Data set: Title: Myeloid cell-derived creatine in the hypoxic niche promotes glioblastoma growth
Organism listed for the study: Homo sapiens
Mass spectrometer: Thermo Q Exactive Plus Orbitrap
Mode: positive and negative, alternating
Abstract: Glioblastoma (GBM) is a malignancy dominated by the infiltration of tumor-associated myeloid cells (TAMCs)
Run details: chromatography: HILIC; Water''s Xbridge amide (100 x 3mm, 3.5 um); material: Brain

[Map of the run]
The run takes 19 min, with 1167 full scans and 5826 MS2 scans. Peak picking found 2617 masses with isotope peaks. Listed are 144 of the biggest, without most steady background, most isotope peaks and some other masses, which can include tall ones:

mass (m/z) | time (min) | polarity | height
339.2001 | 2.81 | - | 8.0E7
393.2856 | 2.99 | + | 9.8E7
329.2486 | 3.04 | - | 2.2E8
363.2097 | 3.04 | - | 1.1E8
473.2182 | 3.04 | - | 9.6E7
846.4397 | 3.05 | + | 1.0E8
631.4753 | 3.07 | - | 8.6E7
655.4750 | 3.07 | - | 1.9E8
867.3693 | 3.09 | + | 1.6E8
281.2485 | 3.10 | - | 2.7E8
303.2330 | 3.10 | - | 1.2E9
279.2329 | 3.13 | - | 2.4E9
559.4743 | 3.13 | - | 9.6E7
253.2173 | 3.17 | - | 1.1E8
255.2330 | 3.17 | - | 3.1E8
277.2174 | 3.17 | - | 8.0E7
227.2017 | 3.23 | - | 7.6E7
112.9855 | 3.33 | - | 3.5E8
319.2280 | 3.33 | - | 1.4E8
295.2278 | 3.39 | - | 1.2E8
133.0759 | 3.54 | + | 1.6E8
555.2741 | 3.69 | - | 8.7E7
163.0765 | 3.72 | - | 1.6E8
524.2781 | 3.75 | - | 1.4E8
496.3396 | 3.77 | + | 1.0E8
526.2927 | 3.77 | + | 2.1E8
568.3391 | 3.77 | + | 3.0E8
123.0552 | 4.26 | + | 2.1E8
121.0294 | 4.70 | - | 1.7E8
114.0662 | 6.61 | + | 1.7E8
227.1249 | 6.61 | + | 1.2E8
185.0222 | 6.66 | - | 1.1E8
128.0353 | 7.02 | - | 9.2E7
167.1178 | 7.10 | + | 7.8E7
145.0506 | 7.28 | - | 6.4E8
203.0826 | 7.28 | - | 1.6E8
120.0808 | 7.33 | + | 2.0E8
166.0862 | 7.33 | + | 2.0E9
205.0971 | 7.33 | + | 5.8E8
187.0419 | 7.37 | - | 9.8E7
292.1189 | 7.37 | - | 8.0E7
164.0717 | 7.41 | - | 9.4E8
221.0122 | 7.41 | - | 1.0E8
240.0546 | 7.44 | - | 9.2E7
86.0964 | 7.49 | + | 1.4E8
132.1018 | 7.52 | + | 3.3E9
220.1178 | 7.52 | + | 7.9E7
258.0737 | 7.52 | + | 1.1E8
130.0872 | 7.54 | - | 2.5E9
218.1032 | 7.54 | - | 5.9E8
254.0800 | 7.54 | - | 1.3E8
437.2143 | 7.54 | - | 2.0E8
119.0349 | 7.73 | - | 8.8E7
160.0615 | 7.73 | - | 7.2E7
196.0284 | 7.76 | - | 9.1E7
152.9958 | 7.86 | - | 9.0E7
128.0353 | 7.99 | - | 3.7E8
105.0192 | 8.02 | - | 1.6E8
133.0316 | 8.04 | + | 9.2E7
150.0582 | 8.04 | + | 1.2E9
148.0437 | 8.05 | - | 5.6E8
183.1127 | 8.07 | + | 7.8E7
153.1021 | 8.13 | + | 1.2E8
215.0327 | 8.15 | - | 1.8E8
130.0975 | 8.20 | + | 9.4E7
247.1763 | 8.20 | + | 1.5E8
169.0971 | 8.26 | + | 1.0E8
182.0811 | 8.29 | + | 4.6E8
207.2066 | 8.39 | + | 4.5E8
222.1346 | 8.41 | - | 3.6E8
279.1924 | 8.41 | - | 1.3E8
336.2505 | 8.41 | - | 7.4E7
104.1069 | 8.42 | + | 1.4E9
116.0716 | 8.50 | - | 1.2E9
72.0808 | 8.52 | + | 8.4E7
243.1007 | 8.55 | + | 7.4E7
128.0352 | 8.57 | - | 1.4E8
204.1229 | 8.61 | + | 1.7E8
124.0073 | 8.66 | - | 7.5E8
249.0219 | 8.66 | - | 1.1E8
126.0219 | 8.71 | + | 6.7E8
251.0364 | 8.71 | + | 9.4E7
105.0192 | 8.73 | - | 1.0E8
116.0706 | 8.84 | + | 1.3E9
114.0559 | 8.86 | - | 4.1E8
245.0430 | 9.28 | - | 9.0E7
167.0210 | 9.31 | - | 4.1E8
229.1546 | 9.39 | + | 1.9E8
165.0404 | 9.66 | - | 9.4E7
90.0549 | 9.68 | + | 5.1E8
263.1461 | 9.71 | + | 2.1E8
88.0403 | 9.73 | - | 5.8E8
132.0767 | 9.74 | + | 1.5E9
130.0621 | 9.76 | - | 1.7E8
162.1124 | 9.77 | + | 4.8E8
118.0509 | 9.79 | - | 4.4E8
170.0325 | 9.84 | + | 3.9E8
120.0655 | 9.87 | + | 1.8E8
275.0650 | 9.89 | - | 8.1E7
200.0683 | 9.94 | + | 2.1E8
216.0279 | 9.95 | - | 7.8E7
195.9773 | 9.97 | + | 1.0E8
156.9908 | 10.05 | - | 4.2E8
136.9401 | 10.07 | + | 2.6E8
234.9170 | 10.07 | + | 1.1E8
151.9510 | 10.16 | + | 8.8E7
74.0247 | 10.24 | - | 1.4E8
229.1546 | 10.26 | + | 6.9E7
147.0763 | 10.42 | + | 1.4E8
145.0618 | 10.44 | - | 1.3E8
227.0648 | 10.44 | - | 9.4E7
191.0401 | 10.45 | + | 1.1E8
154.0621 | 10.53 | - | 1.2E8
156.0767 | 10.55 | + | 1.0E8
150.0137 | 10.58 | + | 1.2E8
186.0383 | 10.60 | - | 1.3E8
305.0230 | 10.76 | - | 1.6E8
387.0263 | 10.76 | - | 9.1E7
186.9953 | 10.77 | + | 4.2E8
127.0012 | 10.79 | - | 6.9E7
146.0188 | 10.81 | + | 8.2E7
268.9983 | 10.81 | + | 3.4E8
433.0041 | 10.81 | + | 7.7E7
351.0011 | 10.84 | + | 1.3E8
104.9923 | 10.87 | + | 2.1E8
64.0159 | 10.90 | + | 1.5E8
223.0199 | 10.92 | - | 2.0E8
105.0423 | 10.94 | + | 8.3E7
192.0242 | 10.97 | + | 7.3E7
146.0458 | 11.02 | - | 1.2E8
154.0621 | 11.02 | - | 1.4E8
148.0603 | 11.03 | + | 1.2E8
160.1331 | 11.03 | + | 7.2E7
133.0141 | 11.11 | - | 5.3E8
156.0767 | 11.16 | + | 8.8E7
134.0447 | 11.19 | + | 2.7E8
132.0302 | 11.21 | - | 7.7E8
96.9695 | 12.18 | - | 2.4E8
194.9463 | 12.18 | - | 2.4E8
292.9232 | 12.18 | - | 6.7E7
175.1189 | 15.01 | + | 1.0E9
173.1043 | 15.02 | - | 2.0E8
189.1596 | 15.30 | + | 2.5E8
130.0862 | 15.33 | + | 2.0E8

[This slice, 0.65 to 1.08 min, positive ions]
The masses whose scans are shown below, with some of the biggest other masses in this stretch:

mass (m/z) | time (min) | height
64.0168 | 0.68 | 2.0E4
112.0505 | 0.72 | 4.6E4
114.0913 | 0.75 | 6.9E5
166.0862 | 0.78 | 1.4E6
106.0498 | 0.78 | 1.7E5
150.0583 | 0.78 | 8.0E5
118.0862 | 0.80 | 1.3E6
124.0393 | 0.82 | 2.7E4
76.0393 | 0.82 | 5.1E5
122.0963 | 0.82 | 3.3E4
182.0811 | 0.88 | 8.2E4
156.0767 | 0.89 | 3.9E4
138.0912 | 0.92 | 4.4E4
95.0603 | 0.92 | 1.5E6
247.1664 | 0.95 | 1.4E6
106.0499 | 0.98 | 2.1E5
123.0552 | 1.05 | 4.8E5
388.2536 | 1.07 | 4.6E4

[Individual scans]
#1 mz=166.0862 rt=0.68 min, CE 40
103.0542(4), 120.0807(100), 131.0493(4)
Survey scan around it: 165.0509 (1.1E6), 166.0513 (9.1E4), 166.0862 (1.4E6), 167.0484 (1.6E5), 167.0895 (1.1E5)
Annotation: C9H11NO2, seen as [M+H]+; assigned to Phenylalanine, NC(Cc1ccccc1)C(=O)O. (p = 0.94). Likely class: Carboxylic acids and derivatives.
Peak assignments: 103.0542 = C8H7+ loss of CH5NO2; 120.0807 = C8H10N+ phenylalanine immonium
Possible structures for C9H11NO2 [M+H]+ (probability): Phenylalanine, NC(Cc1ccccc1)C(=O)O: 94%; other: 6%

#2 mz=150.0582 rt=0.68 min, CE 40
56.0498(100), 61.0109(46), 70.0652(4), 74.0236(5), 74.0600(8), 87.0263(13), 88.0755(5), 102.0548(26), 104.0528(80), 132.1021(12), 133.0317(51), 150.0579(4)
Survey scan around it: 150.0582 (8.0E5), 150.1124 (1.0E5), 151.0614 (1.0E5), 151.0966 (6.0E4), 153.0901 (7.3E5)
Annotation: C5H11NO2S, seen as [M+H]+. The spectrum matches Methionine, C(=O)(O)C(N)CCSC (MSI level 2). A positional isomer or stereoisomer could give the same spectrum.
Peak assignments: 56.0498 = C3H6N+ loss of C2H6O2S; 61.0109 = C2H5S+ loss of C3H7NO2; 74.0236 = C2H4NO2+ loss of C3H8S; 74.0600 = C3H8NO+ loss of C2H4OS; 87.0263 = C4H7S+ loss of CH5NO2; 102.0548 = C4H8NO2+ loss of CH4S; 104.0528 = C4H10NS+ loss of CH2O2; 133.0317 = C5H9O2S+ loss of NH3; 150.0579 = C5H12NO2S+ precursor

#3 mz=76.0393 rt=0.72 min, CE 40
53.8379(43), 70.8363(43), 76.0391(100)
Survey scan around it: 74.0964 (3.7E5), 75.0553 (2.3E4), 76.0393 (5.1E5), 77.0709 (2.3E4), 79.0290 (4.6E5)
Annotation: Ion formula C2H6NO2+; adduct and structure open. This scan alone may not settle the call.

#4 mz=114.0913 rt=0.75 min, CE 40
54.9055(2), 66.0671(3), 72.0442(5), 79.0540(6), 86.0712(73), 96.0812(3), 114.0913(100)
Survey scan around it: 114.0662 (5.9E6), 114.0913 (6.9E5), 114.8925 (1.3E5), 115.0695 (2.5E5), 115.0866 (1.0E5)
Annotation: Best ion formula, uncertain: C6H12NO+. May be an in-source fragment. The spectrum may be mixed.

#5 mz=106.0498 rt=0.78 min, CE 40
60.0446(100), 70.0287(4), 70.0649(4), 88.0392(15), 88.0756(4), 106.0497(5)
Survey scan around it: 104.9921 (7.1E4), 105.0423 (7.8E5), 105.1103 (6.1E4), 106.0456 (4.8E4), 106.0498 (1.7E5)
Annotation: Likely formula C3H7NO3 ([M+H]+, ion C3H8NO3+). (p = 1.00). Likely class: Carboxylic acids and derivatives.
Peak assignments: 60.0446 = C2H6NO+ loss of CH2O2; 88.0392 = C3H6NO2+ loss of H2O; 106.0497 = C3H8NO3+ precursor
Possible structures for C3H7NO3 [M+H]+ (probability): SERINE, NC(CO)C(=O)O: 46%; other: 54%

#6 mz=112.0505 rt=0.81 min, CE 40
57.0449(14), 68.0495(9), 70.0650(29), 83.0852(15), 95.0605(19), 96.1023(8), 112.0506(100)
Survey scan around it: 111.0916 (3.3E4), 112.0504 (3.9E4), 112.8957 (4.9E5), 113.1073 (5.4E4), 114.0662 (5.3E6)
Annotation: Likely formula C4H5N3O ([M+H]+, ion C4H6N3O+). The spectrum may be mixed.

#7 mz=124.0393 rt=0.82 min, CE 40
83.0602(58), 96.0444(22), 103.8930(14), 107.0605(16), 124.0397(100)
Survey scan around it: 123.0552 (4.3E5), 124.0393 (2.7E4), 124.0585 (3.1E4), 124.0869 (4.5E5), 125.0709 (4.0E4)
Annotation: Best ion formula, uncertain: C6H6NO2+. The spectrum may be mixed.

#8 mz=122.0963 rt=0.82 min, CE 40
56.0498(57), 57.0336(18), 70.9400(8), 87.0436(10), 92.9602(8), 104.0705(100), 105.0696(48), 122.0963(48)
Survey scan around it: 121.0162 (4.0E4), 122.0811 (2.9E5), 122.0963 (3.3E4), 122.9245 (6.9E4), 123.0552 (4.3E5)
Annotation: Ion formula C8H12N+; adduct and structure open. The spectrum may be mixed.

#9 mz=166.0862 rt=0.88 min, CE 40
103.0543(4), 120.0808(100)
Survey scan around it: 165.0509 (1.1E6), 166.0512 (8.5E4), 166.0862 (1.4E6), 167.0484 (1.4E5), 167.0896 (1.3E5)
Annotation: C9H11NO2, seen as [M+H]+; assigned to Phenylalanine, NC(Cc1ccccc1)C(=O)O. (p = 0.94).
Peak assignments: 103.0543 = C8H7+ loss of CH5NO2; 120.0808 = C8H10N+ phenylalanine immonium
Possible structures for C9H11NO2 [M+H]+ (probability): Phenylalanine, NC(Cc1ccccc1)C(=O)O: 94%; other: 6%

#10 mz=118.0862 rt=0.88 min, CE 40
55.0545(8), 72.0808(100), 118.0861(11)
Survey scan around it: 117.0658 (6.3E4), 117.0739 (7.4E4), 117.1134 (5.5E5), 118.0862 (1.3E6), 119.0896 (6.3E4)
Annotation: Ion formula C5H12NO2+; adduct and structure open. (p = 1.00). Likely class: Carboxylic acids and derivatives.
Peak assignments: 55.0545 = C4H7+ loss of CH5NO2; 72.0808 = C4H10N+ loss of CH2O2; 118.0861 = C5H12NO2+ precursor

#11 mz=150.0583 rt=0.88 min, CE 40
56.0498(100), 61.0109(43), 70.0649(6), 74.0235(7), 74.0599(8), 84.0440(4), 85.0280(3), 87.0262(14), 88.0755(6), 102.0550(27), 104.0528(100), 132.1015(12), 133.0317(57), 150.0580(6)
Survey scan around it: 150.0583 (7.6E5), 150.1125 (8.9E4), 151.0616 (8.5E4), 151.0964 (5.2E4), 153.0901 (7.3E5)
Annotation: [M+H]+, C5H11NO2S, CSCCC(N)C(=O)O, Methionine [level 2]. Belongs to Organic acids and derivatives > Carboxylic acids and derivatives.
Peak assignments: 56.0498 = C3H6N+ loss of C2H6O2S; 61.0109 = C2H5S+ loss of C3H7NO2; 74.0235 = C2H4NO2+ loss of C3H8S; 74.0599 = C3H8NO+ loss of C2H4OS; 84.0440 = C4H6NO+; 85.0280 = C4H5O2+; 87.0262 = C4H7S+ loss of CH5NO2; 102.0550 = C4H8NO2+ loss of CH4S; 104.0528 = C4H10NS+ loss of CH2O2; 133.0317 = C5H9O2S+ loss of NH3; 150.0580 = C5H12NO2S+ precursor

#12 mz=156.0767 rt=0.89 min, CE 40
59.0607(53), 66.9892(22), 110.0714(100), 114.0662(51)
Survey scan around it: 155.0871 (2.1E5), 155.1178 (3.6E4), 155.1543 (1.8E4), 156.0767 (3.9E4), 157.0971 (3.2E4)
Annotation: Likely formula C6H9N3O2 ([M+H]+, ion C6H10N3O2+). (p = 0.92).
Peak assignments: 59.0607 = C2H7N2+ loss of C4H3NO2; 110.0714 = C5H8N3+ loss of CH2O2; 114.0662 = C4H8N3O+ loss of C2H2O
Possible structures for C6H9N3O2 [M+H]+ (probability): histidine, NC(Cc1c[nH]cn1)C(=O)O: 36%; other: 64%

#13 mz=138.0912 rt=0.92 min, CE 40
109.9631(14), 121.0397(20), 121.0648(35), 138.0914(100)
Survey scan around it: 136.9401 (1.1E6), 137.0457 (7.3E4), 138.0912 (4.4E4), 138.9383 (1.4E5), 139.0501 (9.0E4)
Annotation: Ion formula C8H12NO+; adduct and structure open. (p = 1.00).
Peak assignments: 121.0648 = C8H9O+ loss of NH3; 138.0914 = C8H12NO+ precursor

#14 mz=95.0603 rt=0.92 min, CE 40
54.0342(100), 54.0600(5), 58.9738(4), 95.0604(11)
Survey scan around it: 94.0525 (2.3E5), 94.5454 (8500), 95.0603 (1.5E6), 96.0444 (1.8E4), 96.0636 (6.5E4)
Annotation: Ion formula C5H7N2+; adduct and structure open. (p = 0.99).
Peak assignments: 54.0342 = C3H4N+ loss of C2H3N; 95.0604 = C5H7N2+ precursor

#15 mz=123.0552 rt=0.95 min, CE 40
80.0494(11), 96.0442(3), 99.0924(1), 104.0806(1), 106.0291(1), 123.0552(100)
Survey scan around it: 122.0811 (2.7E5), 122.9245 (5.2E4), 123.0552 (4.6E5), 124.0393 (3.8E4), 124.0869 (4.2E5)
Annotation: C6H6N2O, seen as [M+H]+; assigned to Nicotinamide, NC(=O)c1cccnc1. (p = 0.91). Likely class: Pyridines and derivatives.
Peak assignments: 80.0494 = C5H6N+ loss of HNCO; 96.0442 = C5H6NO+ loss of HCN; 106.0291 = C6H4NO+ loss of NH3; 123.0552 = C6H7N2O+ precursor
Possible structures for C6H6N2O [M+H]+ (probability): Nicotinamide, NC(=O)c1cccnc1: 91%; other: 9%

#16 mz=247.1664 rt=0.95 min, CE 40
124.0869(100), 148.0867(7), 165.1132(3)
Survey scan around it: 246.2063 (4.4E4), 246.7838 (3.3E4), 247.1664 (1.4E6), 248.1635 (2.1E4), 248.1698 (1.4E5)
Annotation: Best ion formula, uncertain: C12H19N6+. (p = 0.74).
Peak assignments: 124.0869 = C6H10N3+; 148.0867 = C8H10N3+ loss of C4H9N3

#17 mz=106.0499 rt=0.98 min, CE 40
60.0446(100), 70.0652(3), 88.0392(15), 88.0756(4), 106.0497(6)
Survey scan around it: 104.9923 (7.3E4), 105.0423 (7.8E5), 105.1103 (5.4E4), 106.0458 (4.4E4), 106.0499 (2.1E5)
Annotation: [M+H]+ of C3H7NO3; a weak lead is SERINE, NC(CO)C(=O)O or something close to it. (p = 0.67). Likely class: Carboxylic acids and derivatives.
Peak assignments: 60.0446 = C2H6NO+ loss of CH2O2; 88.0392 = C3H6NO2+ loss of H2O; 106.0497 = C3H8NO3+ precursor
Possible structures for C3H7NO3 [M+H]+ (probability): SERINE, NC(CO)C(=O)O: 42%; other: 58%

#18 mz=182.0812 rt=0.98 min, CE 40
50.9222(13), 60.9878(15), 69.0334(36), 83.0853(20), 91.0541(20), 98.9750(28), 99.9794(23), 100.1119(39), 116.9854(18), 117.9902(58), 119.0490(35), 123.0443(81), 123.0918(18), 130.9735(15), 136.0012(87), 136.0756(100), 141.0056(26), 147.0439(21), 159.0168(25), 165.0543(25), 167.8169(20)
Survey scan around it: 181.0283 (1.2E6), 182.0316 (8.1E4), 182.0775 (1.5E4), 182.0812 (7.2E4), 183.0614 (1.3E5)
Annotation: Best ion formula, uncertain: C9H12NO3+. This spectrum alone may not be enough to confirm it. The spectrum may be mixed.

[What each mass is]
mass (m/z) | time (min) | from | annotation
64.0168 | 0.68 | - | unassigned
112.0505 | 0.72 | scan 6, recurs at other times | probably C4H5N3O [M+H]+ (the spectrum may be mixed) (perhaps background, or a peak's tail)
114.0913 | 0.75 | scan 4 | tentatively C6H12NO+ (the spectrum may be mixed)
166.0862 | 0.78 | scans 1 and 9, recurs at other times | Phenylalanine, C9H11NO2 [M+H]+ (perhaps background, or a peak's tail)
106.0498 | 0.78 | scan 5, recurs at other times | probably C3H7NO3 [M+H]+ (perhaps background, or a peak's tail)
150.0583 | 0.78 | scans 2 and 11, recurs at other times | putatively Methionine, C5H11NO2S [M+H]+ (perhaps background, or a peak's tail)
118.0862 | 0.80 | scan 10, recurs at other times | C5H12NO2+ (perhaps background, or a peak's tail)
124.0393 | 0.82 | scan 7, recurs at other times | tentatively C6H6NO2+ (the spectrum may be mixed) (perhaps background, or a peak's tail)
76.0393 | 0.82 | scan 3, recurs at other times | probably C2H6NO2+ (perhaps background, or a peak's tail)
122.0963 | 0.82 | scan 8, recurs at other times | probably C8H12N+ (the spectrum may be mixed) (perhaps background, or a peak's tail)
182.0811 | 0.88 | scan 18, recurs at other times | tentatively C9H12NO3+ (the spectrum may be mixed) (perhaps background, or a peak's tail)
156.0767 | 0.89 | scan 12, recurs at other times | probably C6H9N3O2 [M+H]+ (perhaps background, or a peak's tail)
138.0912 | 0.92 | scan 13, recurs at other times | C8H12NO+ (perhaps background, or a peak's tail)
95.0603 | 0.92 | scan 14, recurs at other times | C5H7N2+ (perhaps background, or a peak's tail)
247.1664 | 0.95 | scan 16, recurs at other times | tentatively C12H19N6+ (perhaps background, or a peak's tail)
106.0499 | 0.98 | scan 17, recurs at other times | tentatively SERINE or an isomer, C3H7NO3 [M+H]+ (perhaps background, or a peak's tail)
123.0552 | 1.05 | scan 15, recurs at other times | Nicotinamide, C6H6N2O [M+H]+ (perhaps background, or a peak's tail)
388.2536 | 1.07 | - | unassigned